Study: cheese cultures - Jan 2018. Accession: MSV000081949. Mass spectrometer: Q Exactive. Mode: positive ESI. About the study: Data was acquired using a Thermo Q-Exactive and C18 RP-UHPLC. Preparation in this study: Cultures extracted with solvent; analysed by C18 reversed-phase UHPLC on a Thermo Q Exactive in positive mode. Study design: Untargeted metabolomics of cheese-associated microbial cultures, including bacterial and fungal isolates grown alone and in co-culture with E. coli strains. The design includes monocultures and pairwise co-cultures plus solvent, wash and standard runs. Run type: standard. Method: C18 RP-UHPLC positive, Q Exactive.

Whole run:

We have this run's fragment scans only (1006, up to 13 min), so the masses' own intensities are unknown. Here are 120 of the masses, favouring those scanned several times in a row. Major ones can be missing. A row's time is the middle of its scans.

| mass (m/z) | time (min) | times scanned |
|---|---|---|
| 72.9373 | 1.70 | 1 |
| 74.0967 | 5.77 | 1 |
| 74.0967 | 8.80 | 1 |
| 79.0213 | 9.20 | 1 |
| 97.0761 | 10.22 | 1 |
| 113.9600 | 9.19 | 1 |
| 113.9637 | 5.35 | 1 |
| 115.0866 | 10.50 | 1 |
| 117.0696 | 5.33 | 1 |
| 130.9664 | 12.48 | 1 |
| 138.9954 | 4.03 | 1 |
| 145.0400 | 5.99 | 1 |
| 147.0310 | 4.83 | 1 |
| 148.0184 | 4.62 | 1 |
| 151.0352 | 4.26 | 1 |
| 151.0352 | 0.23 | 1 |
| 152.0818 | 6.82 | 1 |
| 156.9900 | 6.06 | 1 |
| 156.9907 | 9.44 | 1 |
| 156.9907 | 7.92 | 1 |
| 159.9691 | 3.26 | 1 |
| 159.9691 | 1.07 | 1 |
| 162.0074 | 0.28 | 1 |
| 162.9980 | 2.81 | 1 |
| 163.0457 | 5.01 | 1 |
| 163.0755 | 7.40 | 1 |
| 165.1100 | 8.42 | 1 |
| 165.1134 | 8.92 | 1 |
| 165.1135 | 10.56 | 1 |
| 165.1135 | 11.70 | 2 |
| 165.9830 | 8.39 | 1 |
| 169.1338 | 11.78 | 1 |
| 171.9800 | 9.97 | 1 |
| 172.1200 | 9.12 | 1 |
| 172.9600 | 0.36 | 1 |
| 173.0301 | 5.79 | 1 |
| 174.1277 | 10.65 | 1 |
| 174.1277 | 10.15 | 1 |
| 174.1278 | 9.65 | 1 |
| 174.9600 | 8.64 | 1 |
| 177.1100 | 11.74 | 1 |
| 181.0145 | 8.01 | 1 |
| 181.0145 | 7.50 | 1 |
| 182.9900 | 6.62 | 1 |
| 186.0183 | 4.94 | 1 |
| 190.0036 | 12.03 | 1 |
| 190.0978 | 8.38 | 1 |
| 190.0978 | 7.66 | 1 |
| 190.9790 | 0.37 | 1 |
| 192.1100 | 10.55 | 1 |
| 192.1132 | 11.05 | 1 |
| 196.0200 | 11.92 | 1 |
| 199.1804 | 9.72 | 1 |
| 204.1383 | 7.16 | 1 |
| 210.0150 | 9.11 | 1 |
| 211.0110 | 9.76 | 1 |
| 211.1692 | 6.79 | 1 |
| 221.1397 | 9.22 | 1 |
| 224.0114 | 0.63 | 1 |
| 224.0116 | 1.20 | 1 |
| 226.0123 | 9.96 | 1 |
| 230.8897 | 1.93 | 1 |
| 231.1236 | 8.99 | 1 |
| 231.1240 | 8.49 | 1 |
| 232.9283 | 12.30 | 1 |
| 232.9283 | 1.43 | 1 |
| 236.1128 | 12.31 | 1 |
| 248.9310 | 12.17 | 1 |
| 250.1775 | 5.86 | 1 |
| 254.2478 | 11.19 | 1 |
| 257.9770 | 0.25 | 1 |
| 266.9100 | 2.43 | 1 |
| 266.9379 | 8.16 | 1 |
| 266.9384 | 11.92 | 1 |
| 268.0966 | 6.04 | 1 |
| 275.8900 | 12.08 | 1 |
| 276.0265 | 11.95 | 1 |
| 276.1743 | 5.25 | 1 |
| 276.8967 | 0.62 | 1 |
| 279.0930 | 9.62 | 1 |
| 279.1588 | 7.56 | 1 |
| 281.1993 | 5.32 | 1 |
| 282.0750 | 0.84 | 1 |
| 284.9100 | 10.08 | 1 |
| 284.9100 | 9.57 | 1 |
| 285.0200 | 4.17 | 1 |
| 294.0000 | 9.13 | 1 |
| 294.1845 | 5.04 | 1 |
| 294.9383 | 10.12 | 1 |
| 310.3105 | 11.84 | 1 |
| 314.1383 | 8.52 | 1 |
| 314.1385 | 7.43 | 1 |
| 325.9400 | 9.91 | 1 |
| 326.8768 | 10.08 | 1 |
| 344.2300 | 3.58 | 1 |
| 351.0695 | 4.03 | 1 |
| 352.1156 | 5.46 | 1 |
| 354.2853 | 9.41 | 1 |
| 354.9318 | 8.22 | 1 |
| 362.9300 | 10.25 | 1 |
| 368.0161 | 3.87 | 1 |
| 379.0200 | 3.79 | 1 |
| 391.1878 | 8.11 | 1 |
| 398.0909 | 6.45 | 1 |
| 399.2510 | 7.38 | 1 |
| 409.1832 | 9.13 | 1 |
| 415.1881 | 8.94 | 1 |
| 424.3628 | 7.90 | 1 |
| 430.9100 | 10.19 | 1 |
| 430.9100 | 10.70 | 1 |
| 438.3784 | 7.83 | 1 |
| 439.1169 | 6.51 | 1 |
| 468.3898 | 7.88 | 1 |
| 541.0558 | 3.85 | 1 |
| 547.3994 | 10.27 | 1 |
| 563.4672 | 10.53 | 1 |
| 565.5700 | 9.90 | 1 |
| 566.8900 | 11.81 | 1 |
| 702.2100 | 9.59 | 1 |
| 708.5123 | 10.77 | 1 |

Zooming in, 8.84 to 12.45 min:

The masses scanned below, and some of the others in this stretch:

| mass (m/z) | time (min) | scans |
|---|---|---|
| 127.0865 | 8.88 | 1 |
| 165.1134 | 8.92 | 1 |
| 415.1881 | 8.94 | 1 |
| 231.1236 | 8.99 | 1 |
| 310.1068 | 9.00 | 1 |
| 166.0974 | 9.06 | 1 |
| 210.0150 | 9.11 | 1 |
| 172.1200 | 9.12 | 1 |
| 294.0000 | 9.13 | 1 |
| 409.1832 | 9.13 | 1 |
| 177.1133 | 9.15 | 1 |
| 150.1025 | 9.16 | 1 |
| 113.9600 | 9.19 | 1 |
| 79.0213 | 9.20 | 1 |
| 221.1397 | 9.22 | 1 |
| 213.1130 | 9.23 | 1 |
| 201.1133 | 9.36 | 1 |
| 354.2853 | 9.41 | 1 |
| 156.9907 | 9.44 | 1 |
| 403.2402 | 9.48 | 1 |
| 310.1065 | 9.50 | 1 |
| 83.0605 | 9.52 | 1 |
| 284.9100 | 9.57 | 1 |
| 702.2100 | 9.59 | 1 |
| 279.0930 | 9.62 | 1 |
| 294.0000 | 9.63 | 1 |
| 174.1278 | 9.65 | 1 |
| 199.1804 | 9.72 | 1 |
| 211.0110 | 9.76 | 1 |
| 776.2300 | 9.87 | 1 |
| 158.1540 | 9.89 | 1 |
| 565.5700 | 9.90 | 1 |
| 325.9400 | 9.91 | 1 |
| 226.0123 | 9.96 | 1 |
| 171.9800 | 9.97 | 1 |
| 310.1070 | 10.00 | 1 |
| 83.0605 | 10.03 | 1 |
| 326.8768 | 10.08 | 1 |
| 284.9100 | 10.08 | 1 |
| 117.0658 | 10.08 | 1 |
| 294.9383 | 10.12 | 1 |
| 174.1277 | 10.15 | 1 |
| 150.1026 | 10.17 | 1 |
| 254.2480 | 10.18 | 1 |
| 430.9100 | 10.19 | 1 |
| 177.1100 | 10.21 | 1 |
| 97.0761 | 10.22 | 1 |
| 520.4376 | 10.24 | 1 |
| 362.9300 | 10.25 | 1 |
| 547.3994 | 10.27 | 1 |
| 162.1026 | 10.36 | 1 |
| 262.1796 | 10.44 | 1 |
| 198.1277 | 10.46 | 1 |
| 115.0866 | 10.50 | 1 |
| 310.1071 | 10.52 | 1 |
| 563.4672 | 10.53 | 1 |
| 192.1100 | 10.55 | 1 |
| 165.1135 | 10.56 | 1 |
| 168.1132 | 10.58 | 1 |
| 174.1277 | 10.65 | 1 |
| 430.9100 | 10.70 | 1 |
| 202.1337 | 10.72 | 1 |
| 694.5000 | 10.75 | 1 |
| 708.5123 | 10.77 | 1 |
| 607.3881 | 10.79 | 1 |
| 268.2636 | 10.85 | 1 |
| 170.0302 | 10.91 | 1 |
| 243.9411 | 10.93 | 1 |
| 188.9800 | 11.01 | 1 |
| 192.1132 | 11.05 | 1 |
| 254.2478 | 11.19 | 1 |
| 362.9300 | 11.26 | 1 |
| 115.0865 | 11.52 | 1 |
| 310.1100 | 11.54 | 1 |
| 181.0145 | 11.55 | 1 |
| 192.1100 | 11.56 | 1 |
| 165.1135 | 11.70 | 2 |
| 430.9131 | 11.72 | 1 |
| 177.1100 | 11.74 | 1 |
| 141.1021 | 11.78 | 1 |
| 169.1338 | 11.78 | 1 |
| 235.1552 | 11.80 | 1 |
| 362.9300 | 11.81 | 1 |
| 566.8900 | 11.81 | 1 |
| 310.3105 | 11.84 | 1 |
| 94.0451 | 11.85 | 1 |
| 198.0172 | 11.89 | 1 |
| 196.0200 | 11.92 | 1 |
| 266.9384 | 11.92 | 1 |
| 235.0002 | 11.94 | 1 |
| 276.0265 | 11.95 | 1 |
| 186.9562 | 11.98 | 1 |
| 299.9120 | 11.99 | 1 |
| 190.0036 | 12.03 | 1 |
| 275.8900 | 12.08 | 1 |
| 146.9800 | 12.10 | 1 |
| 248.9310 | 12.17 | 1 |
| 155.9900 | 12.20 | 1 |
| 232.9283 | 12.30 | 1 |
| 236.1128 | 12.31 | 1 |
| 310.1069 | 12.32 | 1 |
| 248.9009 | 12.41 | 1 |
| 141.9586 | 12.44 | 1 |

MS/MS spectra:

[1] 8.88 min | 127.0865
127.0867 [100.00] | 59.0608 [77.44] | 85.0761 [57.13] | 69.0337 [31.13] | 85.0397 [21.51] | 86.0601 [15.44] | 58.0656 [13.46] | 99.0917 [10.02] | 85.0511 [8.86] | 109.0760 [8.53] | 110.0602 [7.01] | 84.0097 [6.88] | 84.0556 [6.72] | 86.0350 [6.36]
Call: Ion formula C6H11N2O+; adduct and structure open. (p = 1.00).
Peak assignments:
  127.0867 C6H11N2O+ (precursor)
  110.0602 C6H8NO+ loss of NH3
  109.0760 C6H9N2+ loss of H2O
  99.0917 C5H11N2+ loss of CO
  86.0601 C4H8NO+ loss of C2H3N
  85.0761 C4H9N2+ loss of C2H2O
  85.0397 C3H5N2O+ loss of C3H6
  69.0337 C4H5O+ loss of C2H6N2
  59.0608 C2H7N2+ loss of C4H4O
  58.0656 C3H8N+ loss of C3H3NO

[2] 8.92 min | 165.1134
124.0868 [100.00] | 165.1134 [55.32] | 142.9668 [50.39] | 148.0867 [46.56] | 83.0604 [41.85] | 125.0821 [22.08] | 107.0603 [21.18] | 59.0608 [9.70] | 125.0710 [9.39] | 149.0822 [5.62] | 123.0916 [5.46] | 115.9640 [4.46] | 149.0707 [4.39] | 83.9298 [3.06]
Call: Ion formula C8H13N4+; adduct and structure open. (p = 1.00).
Peak assignments:
  165.1134 C8H13N4+ (precursor)
  149.0822 C7H9N4+ loss of CH4
  148.0867 C8H10N3+ loss of NH3
  125.0821 C5H9N4+ loss of C3H4
  124.0868 C6H10N3+ loss of C2H3N
  123.0916 C7H11N2+ loss of CH2N2
  107.0603 C6H7N2+ loss of C2H6N2
  83.0604 C4H7N2+ loss of C4H6N2
  59.0608 C2H7N2+

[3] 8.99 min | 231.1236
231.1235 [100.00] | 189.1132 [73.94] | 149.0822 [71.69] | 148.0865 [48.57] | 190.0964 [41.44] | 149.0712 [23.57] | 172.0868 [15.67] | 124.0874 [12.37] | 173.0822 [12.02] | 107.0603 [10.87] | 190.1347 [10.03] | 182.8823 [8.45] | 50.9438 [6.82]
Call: Ion formula C12H15N4O+; adduct and structure open. (p = 0.99).
Peak assignments:
  231.1235 C12H15N4O+ (precursor)
  190.0964 C10H12N3O+ loss of C2H3N
  189.1132 C10H13N4+ loss of C2H2O
  173.0822 C9H9N4+ loss of C3H6O
  172.0868 C10H10N3+ loss of C2H5NO
  149.0822 C7H9N4+ loss of C5H6O
  149.0712 C8H9N2O+ loss of C4H6N2
  148.0865 C8H10N3+ loss of C4H5NO
  124.0874 C6H10N3+
  107.0603 C6H7N2+

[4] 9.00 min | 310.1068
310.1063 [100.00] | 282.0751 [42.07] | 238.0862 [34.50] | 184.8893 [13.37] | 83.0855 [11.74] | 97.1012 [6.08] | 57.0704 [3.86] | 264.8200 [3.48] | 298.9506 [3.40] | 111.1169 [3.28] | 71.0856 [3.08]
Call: Ion formula probably C18H16NO4+. (p = 0.54).
Peak assignments:
  310.1063 C18H16NO4+ (precursor)
  282.0751 C16H12NO4+ loss of C2H4
  238.0862 C15H12NO2+ loss of C3H4O2
  57.0704 C4H9+
Ranked candidates for C18H15NO4 [M+H]+:
  ethyl 4-(1,3-dioxo-4H-isoquinolin-2-yl)benzoate, CCOC(=O)c1ccc(N2C(=O)Cc3ccccc3C2=O)cc1 (0.17)
  none of these (0.83)

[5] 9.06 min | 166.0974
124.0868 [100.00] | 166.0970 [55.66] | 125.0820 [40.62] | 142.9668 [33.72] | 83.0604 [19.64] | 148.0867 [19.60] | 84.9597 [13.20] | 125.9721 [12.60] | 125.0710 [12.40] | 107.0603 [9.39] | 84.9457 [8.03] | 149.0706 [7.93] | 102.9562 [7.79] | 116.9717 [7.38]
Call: Likely formula C8H11N3O ([M+H]+, ion C8H12N3O+). (p = 0.96).
Peak assignments:
  166.0970 C8H12N3O+ (precursor)
  149.0706 C8H9N2O+ loss of NH3
  148.0867 C8H10N3+ loss of H2O
  125.0710 C6H9N2O+ loss of C2H3N
  124.0868 C6H10N3+ loss of C2H2O
  107.0603 C6H7N2+ loss of C2H5NO
  83.0604 C4H7N2+ loss of C4H5NO

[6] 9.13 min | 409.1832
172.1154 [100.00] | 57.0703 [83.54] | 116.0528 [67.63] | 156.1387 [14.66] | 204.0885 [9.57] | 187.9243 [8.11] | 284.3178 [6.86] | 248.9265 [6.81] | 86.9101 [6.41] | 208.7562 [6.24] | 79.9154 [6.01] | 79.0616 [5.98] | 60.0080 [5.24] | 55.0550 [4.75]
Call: No formula scored well. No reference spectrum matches.

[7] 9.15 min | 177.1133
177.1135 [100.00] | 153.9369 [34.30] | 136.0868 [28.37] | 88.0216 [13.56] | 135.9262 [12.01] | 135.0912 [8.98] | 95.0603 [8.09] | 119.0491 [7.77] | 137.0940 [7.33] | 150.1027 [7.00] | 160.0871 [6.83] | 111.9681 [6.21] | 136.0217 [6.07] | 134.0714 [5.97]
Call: Ion formula probably C9H13N4+. A better scan would help confirm this.

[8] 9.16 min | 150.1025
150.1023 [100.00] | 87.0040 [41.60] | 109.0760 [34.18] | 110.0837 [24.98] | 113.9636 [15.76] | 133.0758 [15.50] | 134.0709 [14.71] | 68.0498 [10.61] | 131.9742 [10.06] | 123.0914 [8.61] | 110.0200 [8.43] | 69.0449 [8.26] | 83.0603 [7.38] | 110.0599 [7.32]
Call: Ion formula probably C8H12N3+. (p = 0.78).
Peak assignments:
  150.1023 C8H12N3+ (precursor)
  134.0709 C7H8N3+ loss of CH4
  133.0758 C8H9N2+ loss of NH3
  123.0914 C7H11N2+ loss of HCN
  109.0760 C6H9N2+ loss of C2H3N
  83.0603 C4H7N2+ loss of C4H5N
  69.0449 C3H5N2+ loss of C5H7N
  68.0498 C4H6N+ loss of C4H6N2

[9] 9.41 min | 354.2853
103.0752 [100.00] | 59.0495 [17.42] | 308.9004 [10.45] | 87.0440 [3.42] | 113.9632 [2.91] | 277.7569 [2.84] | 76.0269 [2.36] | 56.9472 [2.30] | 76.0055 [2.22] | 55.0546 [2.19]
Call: Likely formula C17H36O6 ([M+NH4]+, ion C17H40NO6+). (p = 0.92).
Peak assignments:
  103.0752 C5H11O2+
  59.0495 C3H7O+
Ranked candidates for C17H36O6 [M+NH4]+:
  CCCCOCCOCCOCOCCOCCOCCCC (0.42)
  none of these (0.58)

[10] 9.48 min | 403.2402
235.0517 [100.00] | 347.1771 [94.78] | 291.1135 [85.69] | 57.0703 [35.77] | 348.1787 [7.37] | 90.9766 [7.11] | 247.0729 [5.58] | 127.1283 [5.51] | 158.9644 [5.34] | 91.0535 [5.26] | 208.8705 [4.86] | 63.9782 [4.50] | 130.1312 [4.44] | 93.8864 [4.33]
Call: Likely formula C24H35O3P ([M+H]+, ion C24H36O3P+). (p = 0.96). Likely class: Benzene and substituted derivatives.
Peak assignments:
  347.1771 C20H28O3P+ loss of C4H8
  291.1135 C16H20O3P+
  235.0517 C12H12O3P+
  91.0535 C7H7+
  57.0703 C4H9+
Ranked candidates for C24H35O3P [M+H]+:
  CC(C)(C)c1ccc(OP(O)Oc2ccc(C(C)(C)C)cc2C(C)(C)C)cc1 (0.12)
  CC(C)(C)c1ccc(OP(O)Oc2ccccc2C(C)(C)C)c(C(C)(C)C)c1 (0.09)
  CCCCOP(Oc1ccc(C(C)(C)C)cc1)Oc1ccc(C(C)(C)C)cc1 (in silico) (0.04)
  none of these (0.75)

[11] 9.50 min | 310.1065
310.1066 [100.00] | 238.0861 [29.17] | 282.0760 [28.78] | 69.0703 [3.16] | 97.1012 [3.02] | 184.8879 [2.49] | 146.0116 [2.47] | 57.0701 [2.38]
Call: Ion formula probably C18H16NO4+. (p = 0.54).
Peak assignments:
  310.1066 C18H16NO4+ (precursor)
  282.0760 C16H12NO4+ loss of C2H4
  238.0861 C15H12NO2+ loss of C3H4O2
  69.0703 C5H9+
  57.0701 C4H9+
Ranked candidates for C18H15NO4 [M+H]+:
  ethyl 4-(1,3-dioxo-4H-isoquinolin-2-yl)benzoate, CCOC(=O)c1ccc(N2C(=O)Cc3ccccc3C2=O)cc1 (0.18)
  none of these (0.82)

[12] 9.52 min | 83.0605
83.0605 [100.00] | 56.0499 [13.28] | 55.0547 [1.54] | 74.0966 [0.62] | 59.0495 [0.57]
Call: Likely formula C4H6N2 ([M+H]+, ion C4H7N2+). (p = 0.97).
Peak assignments:
  83.0605 C4H7N2+ (precursor)
  56.0499 C3H6N+ loss of HCN
Ranked candidates for C4H6N2 [M+H]+:
  Fomepizole, Cc1cn[nH]c1 (0.19)
  4-methylimidazole, Cc1cnc[nH]1 (0.07)
  none of these (0.74)

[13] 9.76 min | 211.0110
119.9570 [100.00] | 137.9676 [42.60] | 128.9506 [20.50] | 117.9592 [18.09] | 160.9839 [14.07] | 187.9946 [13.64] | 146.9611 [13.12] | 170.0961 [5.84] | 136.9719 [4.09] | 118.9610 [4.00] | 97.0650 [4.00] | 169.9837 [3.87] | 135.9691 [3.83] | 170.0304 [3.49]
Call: Reads as inorganic or metal-containing ion. (p = 0.80)

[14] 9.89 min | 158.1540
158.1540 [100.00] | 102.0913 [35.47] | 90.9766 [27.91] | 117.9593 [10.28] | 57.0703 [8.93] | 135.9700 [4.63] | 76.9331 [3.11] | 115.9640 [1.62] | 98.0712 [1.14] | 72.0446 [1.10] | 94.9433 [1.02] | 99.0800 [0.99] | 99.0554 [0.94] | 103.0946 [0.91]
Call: Likely formula C9H19NO ([M+H]+, ion C9H20NO+). (p = 0.78).
Peak assignments:
  158.1540 C9H20NO+ (precursor)
  102.0913 C5H12NO+ loss of C4H8
  57.0703 C4H9+

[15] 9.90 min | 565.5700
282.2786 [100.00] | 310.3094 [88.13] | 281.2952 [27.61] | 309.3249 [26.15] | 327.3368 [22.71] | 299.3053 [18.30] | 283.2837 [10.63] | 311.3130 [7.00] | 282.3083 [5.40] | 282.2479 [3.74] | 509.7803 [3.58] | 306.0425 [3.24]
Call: Likely N-[2-(hexadecanoylamino)ethyl]octadecanamide, CCCCCCCCCCCCCCCCCC(=O)NCCNC(=O)CCCCCCCCCCCCCCC or a close isomer (C36H72N2O2, [M+H]+). (p = 0.73). Likely class: Fatty Acyls.
Peak assignments:
  327.3368 C20H43N2O+
  310.3094 C20H40NO+
  309.3249 C20H41N2+
  299.3053 C18H39N2O+
  282.2786 C18H36NO+
  281.2952 C18H37N2+

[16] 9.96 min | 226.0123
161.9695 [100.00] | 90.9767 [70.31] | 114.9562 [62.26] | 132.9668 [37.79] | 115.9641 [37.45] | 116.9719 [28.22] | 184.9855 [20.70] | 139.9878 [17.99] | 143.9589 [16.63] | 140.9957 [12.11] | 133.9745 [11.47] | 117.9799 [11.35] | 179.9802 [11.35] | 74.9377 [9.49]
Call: Reads as inorganic or metal-containing ion. (p = 0.80)

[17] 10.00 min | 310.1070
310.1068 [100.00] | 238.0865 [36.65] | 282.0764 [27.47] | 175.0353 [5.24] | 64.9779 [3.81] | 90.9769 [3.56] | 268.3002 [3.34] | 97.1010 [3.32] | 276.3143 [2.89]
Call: Likely formula C18H15NO4 ([M+H]+, ion C18H16NO4+). (p = 0.86).
Peak assignments:
  310.1068 C18H16NO4+ (precursor)
  282.0764 C16H12NO4+ loss of C2H4
  238.0865 C15H12NO2+ loss of C3H4O2
Ranked candidates for C18H15NO4 [M+H]+:
  ethyl 4-(1,3-dioxo-4H-isoquinolin-2-yl)benzoate, CCOC(=O)c1ccc(N2C(=O)Cc3ccccc3C2=O)cc1 (0.30)
  ethyl 2-(4-hydroxyphenyl)-4-oxoquinoline-1-carboxylate, CCOC(=O)n1c(-c2ccc(O)cc2)cc(=O)c2ccccc21 (0.14)
  none of these (0.56)

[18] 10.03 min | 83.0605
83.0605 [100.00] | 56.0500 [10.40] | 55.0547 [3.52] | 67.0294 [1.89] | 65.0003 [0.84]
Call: Likely formula C4H6N2 ([M+H]+, ion C4H7N2+). (p = 0.97).
Peak assignments:
  83.0605 C4H7N2+ (precursor)
  67.0294 C3H3N2+ loss of CH4
  56.0500 C3H6N+ loss of HCN
Ranked candidates for C4H6N2 [M+H]+:
  1-Methylimidazole, Cn1ccnc1 (0.17)
  4-methylimidazole, Cc1cnc[nH]1 (0.14)
  Fomepizole, Cc1cn[nH]c1 (0.06)
  2-Methylimidazole, Cc1ncc[nH]1 (0.06)
  none of these (0.57)

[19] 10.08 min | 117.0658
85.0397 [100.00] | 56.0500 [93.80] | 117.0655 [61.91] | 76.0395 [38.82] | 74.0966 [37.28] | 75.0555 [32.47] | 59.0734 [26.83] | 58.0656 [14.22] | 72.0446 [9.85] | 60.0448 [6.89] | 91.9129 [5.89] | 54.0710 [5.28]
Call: Ion formula C4H9N2O2+; adduct and structure open. (p = 1.00).
Peak assignments:
  117.0655 C4H9N2O2+ (precursor)
  85.0397 C3H5N2O+ loss of CH4O
  76.0395 C2H6NO2+ loss of C2H3N
  75.0555 C2H7N2O+ loss of C2H2O
  72.0446 C3H6NO+ loss of CH3NO
  60.0448 C2H6NO+ loss of C2H3NO
  58.0656 C3H8N+ loss of CHNO2
  56.0500 C3H6N+ loss of CH3NO2

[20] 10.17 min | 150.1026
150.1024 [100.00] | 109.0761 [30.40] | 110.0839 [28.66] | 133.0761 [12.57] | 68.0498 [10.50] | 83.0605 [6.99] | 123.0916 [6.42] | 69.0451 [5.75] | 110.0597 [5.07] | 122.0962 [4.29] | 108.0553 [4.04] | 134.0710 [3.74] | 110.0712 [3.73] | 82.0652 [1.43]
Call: Ion formula C8H12N3+; adduct and structure open. (p = 1.00).
Peak assignments:
  150.1024 C8H12N3+ (precursor)
  134.0710 C7H8N3+ loss of CH4
  133.0761 C8H9N2+ loss of NH3
  123.0916 C7H11N2+ loss of HCN
  110.0712 C5H8N3+ loss of C3H4
  109.0761 C6H9N2+ loss of C2H3N
  108.0553 C5H6N3+ loss of C3H6
  83.0605 C4H7N2+ loss of C4H5N
  82.0652 C5H8N+ loss of C3H4N2
  69.0451 C3H5N2+ loss of C5H7N
  68.0498 C4H6N+ loss of C4H6N2

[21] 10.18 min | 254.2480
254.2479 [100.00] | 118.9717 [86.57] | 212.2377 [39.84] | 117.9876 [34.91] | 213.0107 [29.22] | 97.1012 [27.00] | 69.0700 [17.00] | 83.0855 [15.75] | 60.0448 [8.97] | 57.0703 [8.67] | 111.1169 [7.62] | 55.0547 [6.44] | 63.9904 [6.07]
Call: Ion formula C16H32NO+; adduct and structure open.

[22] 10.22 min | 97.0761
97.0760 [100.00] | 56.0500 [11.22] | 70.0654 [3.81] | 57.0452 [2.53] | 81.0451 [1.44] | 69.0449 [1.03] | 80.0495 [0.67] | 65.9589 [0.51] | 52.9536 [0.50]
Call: Ion formula C5H9N2+; adduct and structure open. (p = 1.00).
Peak assignments:
  97.0760 C5H9N2+ (precursor)
  81.0451 C4H5N2+ loss of CH4
  80.0495 C5H6N+ loss of NH3
  70.0654 C4H8N+ loss of HCN
  69.0449 C3H5N2+ loss of C2H4
  57.0452 C2H5N2+ loss of C3H4
  56.0500 C3H6N+ loss of C2H3N

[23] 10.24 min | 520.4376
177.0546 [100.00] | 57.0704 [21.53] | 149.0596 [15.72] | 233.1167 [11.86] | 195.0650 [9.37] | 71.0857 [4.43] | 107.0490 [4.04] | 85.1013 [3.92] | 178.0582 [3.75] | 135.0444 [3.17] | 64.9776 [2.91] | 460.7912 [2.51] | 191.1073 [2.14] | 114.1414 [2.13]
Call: Likely formula C32H54O4 ([M+NH4]+, ion C32H58NO4+). (p = 0.97).
Peak assignments:
  233.1167 C14H17O3+
  195.0650 C10H11O4+
  177.0546 C10H9O3+
  149.0596 C9H9O2+
  107.0490 C7H7O+
  71.0857 C5H11+
  57.0704 C4H9+

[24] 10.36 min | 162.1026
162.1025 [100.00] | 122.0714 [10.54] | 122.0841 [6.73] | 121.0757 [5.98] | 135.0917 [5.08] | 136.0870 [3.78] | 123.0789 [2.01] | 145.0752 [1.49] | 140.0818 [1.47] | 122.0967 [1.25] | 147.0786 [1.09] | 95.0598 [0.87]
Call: Ion formula C9H12N3+; adduct and structure open. (p = 1.00).
Peak assignments:
  162.1025 C9H12N3+ (precursor)
  147.0786 C8H9N3+•
  145.0752 C9H9N2+ loss of NH3
  136.0870 C7H10N3+ loss of C2H2
  135.0917 C8H11N2+ loss of HCN
  123.0789 C6H9N3+•
  122.0967 C8H12N+ loss of CN2
  122.0841 C7H10N2+•
  122.0714 C6H8N3+ loss of C3H4
  121.0757 C7H9N2+ loss of C2H3N
  95.0598 C5H7N2+ loss of C4H5N

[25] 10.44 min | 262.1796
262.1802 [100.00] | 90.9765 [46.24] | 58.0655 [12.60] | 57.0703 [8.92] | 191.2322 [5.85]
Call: Ion formula C16H24NO2+; adduct and structure open. A better scan would help confirm this.

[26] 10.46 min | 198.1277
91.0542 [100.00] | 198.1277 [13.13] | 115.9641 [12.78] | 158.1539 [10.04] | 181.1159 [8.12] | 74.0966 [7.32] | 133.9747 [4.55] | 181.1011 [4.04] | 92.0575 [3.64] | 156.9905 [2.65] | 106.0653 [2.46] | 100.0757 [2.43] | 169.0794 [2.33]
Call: Ion formula C14H16N+; adduct and structure open. (p = 1.00).
Peak assignments:
  198.1277 C14H16N+ (precursor)
  181.1011 C14H13+ loss of NH3
  91.0542 C7H7+

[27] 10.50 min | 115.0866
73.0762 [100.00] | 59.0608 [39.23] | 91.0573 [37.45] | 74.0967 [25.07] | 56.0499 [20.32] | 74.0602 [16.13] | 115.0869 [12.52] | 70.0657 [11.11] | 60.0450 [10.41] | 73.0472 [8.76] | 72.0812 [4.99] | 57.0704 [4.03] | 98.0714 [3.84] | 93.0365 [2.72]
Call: Likely formula C5H10N2O ([M+H]+, ion C5H11N2O+). (p = 0.96).
Peak assignments:
  115.0869 C5H11N2O+ (precursor)
  74.0602 C3H8NO+ loss of C2H3N
  73.0762 C3H9N2+ loss of C2H2O
  72.0812 C4H10N+ loss of HNCO
  70.0657 C4H8N+ loss of CH3NO
  60.0450 C2H6NO+ loss of C3H5N
  59.0608 C2H7N2+ loss of C3H4O
  57.0704 C4H9+ loss of CH2N2O
  56.0499 C3H6N+ loss of C2H5NO
Ranked candidates for C5H10N2O [M+H]+:
  N-ethanimidoyl-N-methylacetamide, CC(=N)N(C)C(C)=O (0.07)
  N-(1-aminopropylidene)acetamide, CCC(N)=NC(C)=O (0.05)
  none of these (0.88)

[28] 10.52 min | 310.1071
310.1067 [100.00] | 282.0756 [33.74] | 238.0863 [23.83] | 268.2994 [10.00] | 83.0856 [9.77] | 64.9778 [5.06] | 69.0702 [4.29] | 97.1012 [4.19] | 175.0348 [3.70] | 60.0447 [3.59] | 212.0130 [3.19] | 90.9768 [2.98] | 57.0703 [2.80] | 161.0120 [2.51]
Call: Ion formula probably C18H16NO4+. (p = 0.54).
Peak assignments:
  310.1067 C18H16NO4+ (precursor)
  282.0756 C16H12NO4+ loss of C2H4
  238.0863 C15H12NO2+ loss of C3H4O2
  69.0702 C5H9+
  60.0447 C2H6NO+
  57.0703 C4H9+
Ranked candidates for C18H15NO4 [M+H]+:
  ethyl 4-(1,3-dioxo-4H-isoquinolin-2-yl)benzoate, CCOC(=O)c1ccc(N2C(=O)Cc3ccccc3C2=O)cc1 (0.19)
  none of these (0.81)

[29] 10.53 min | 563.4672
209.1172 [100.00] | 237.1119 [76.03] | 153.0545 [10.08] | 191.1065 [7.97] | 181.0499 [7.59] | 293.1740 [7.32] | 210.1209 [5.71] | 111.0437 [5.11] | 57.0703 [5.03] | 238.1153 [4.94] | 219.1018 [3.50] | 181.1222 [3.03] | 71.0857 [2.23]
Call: Ion formula C35H63O5+; adduct and structure open. (p = 0.98).
Peak assignments:
  293.1740 C17H25O4+
  237.1119 C13H17O4+
  209.1172 C12H17O3+
  191.1065 C12H15O2+
  181.0499 C9H9O4+
  153.0545 C8H9O3+
  111.0437 C6H7O2+
  57.0703 C4H9+

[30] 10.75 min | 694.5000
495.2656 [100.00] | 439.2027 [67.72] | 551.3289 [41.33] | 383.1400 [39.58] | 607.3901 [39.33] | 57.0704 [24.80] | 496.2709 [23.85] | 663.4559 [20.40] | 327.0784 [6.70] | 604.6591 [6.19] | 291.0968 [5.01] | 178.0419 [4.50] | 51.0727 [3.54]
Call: Neutral losses: CH5N to 663.4559. No formula scored well. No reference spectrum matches.

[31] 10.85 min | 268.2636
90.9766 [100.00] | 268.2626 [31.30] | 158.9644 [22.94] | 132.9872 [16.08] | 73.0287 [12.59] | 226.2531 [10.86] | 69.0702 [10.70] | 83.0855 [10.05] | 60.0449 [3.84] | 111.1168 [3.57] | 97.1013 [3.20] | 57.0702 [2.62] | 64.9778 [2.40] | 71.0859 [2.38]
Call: Ion formula probably C17H34NO+. This spectrum alone may not be enough to confirm it. Some main peaks are unassigned, so the spectrum may be mixed.

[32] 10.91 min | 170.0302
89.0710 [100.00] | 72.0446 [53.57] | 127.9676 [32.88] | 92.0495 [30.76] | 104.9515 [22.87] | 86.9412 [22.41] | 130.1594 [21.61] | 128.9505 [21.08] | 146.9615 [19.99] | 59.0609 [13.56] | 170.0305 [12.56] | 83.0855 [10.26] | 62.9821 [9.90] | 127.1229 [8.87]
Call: No formula scored well. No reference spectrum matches.

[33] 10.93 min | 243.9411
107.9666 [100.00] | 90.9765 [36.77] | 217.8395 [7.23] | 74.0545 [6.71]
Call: Reads as inorganic or metal-containing ion. (p = 0.65)

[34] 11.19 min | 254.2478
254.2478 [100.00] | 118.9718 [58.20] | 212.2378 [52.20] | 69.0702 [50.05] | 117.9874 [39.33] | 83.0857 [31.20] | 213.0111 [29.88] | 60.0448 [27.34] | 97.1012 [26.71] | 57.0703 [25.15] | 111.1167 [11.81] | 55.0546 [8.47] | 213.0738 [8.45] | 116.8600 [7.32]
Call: Ion formula C16H32NO+; adduct and structure open. (p = 0.98).
Peak assignments:
  254.2478 C16H32NO+ (precursor)
  212.2378 C14H30N+ loss of C2H2O
  111.1167 C8H15+
  97.1012 C7H13+
  83.0857 C6H11+
  69.0702 C5H9+
  60.0448 C2H6NO+
  57.0703 C4H9+
  55.0546 C4H7+
Ranked candidates:
  N-(3-hydroxytetradecan-2-yl)acetamide, CCCCCCCCCCCC(O)C(C)NC(C)=O as [M+H-H2O]+ (0.24)
  N-[(Z)-tetradec-9-enyl]acetamide, CCCCC=CCCCCCCCCNC(C)=O as [M+H]+ (0.15)
  none of these (0.61)

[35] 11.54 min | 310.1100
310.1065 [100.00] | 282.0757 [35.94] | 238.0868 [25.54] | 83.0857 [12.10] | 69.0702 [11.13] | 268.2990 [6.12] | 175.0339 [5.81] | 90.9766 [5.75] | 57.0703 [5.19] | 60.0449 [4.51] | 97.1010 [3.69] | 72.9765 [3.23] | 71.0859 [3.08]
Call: No formula scored well. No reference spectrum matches.

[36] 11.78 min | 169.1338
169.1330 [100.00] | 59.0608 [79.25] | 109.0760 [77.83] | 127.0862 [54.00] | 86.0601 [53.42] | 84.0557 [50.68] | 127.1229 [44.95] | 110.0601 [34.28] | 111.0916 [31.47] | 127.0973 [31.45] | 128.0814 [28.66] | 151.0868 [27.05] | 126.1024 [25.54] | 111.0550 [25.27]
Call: Likely formula C9H16N2O ([M+H]+, ion C9H17N2O+). (p = 0.80).
Peak assignments:
  169.1330 C9H17N2O+ (precursor)
  127.1229 C7H15N2+ loss of C2H2O
  127.0862 C6H11N2O+ loss of C3H6
  111.0916 C6H11N2+ loss of C3H6O
  111.0550 C5H7N2O+ loss of C4H10
  110.0601 C6H8NO+ loss of C3H9N
  109.0760 C6H9N2+ loss of C3H8O
  86.0601 C4H8NO+ loss of C5H9N
  59.0608 C2H7N2+

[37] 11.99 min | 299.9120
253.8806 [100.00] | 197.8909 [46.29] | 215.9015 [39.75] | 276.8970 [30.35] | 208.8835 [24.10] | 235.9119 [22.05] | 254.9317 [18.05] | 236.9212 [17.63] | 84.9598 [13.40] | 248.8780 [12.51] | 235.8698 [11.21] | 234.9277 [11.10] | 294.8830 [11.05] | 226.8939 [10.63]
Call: Reads as inorganic or metal-containing ion. (p = 0.80)

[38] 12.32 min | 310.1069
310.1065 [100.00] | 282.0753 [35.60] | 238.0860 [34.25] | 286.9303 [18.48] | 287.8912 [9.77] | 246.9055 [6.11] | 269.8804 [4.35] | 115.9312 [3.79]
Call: Likely formula C18H15NO4 ([M+H]+, ion C18H16NO4+). (p = 0.76).
Peak assignments:
  310.1065 C18H16NO4+ (precursor)
  282.0753 C16H12NO4+ loss of C2H4
  238.0860 C15H12NO2+ loss of C3H4O2
Ranked candidates for C18H15NO4 [M+H]+:
  ethyl 4-(1,3-dioxo-4H-isoquinolin-2-yl)benzoate, CCOC(=O)c1ccc(N2C(=O)Cc3ccccc3C2=O)cc1 (0.27)
  ethyl 2-(4-hydroxyphenyl)-4-oxoquinoline-1-carboxylate, CCOC(=O)n1c(-c2ccc(O)cc2)cc(=O)c2ccccc21 (0.07)
  none of these (0.66)

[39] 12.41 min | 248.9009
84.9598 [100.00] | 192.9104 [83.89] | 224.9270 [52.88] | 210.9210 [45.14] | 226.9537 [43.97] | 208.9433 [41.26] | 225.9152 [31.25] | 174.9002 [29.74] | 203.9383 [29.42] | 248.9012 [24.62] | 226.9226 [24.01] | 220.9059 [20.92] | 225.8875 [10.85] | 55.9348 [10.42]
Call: Reads as inorganic or metal-containing ion. (p = 0.80)

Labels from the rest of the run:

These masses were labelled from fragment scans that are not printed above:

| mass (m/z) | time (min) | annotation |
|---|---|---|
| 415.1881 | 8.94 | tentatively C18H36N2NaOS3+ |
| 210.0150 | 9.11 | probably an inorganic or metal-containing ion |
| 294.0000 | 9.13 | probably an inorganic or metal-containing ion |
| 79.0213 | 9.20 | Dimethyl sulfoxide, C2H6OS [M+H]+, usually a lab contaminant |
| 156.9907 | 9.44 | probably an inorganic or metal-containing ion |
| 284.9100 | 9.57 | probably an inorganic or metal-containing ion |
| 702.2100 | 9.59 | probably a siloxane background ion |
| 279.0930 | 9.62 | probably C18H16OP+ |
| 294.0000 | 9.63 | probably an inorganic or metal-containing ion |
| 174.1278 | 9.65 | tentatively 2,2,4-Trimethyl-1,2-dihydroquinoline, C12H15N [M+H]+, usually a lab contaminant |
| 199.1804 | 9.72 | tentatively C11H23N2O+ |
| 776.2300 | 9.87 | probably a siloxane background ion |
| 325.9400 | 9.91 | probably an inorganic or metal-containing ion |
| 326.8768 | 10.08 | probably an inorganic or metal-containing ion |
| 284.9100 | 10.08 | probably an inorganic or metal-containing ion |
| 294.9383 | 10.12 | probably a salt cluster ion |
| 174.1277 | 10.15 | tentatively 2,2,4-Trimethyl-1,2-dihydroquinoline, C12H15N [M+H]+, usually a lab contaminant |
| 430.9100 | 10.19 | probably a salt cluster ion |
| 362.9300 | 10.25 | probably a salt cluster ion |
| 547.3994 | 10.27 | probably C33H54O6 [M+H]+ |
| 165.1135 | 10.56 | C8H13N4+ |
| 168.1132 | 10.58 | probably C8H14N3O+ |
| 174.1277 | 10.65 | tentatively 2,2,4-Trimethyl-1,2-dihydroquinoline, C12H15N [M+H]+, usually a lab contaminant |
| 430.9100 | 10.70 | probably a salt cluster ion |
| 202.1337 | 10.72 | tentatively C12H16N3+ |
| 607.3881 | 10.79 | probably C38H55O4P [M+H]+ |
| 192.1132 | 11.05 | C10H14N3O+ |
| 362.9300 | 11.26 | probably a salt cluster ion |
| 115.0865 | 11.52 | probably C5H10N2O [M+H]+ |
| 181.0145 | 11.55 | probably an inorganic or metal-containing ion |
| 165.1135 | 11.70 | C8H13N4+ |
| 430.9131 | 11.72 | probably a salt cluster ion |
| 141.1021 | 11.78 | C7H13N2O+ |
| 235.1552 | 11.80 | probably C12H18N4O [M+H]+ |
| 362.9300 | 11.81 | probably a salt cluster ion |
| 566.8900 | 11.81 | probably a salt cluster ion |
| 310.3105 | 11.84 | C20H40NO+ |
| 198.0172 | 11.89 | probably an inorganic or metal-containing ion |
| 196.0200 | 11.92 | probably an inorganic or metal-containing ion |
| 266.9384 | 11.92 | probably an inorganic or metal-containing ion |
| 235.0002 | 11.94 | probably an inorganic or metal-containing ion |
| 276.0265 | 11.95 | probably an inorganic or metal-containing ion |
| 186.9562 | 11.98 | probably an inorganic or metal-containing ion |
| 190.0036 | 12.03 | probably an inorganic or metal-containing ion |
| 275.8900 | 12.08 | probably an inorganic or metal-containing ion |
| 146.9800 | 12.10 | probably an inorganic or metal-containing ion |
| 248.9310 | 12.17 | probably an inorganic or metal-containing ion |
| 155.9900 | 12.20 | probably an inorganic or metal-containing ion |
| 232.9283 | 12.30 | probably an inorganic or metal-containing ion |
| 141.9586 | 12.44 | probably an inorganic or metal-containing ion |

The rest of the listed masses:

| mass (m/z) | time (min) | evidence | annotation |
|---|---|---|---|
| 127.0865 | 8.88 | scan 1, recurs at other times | C6H11N2O+ (perhaps background, or a peak's tail) |
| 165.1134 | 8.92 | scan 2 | C8H13N4+ |
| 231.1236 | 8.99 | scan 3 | C12H15N4O+ |
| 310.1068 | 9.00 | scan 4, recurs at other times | tentatively C18H16NO4+ (perhaps background, or a peak's tail) |
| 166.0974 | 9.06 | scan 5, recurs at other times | probably C8H11N3O [M+H]+ (perhaps background, or a peak's tail) |
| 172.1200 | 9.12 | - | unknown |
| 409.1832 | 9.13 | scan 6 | unknown |
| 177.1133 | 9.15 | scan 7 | tentatively C9H13N4+ |
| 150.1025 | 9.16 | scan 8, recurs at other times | tentatively C8H12N3+ (perhaps background, or a peak's tail) |
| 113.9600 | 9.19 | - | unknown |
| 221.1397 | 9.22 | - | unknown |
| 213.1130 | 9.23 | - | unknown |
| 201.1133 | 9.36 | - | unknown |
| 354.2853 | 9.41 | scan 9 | probably C17H36O6 [M+NH4]+ |
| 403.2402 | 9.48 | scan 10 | probably C24H35O3P [M+H]+ |
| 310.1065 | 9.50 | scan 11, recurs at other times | tentatively C18H16NO4+ (perhaps background, or a peak's tail) |
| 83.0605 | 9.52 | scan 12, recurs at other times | probably C4H6N2 [M+H]+ (perhaps background, or a peak's tail) |
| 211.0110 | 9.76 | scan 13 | probably an inorganic or metal-containing ion |
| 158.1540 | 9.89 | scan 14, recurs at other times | probably C9H19NO [M+H]+ (perhaps background, or a peak's tail) |
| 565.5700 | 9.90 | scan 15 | likely N-[2-(hexadecanoylamino)ethyl]octadecanamide or an isomer, C36H72N2O2 [M+H]+, usually a lab contaminant |
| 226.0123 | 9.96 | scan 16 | probably an inorganic or metal-containing ion |
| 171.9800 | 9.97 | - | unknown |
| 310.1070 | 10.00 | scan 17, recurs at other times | probably C18H15NO4 [M+H]+ (perhaps background, or a peak's tail) |
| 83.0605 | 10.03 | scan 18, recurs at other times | probably C4H6N2 [M+H]+ (perhaps background, or a peak's tail) |
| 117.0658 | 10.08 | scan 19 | C4H9N2O2+ |
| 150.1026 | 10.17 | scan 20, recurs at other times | C8H12N3+ (perhaps background, or a peak's tail) |
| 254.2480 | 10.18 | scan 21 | probably C16H32NO+ |
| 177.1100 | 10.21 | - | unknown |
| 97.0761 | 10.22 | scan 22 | C5H9N2+ |
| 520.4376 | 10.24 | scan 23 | probably C32H54O4 [M+NH4]+ |
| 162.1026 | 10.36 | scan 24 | C9H12N3+ |
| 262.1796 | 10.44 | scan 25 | probably C16H24NO2+ |
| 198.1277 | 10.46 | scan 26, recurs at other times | C14H16N+ (perhaps background, or a peak's tail) |
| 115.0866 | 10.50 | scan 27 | probably C5H10N2O [M+H]+ |
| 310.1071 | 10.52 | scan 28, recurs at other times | tentatively C18H16NO4+ (perhaps background, or a peak's tail) |
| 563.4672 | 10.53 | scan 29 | C35H63O5+ |
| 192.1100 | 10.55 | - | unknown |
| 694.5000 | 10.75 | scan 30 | unknown |
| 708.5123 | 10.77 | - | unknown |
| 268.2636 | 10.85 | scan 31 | tentatively C17H34NO+ (the spectrum may be mixed) |
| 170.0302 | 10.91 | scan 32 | unknown |
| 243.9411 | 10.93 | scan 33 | probably an inorganic or metal-containing ion |
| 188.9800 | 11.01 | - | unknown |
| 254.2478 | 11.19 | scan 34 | C16H32NO+ |
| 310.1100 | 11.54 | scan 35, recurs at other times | unknown (perhaps background, or a peak's tail) |
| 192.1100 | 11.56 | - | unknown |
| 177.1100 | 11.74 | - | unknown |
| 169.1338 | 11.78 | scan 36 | probably C9H16N2O [M+H]+ |
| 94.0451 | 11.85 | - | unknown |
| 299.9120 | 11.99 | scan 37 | probably an inorganic or metal-containing ion |
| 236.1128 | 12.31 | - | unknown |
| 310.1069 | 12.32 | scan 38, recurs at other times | probably C18H15NO4 [M+H]+ (perhaps background, or a peak's tail) |
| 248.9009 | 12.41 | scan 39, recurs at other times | probably an inorganic or metal-containing ion (perhaps background, or a peak's tail) |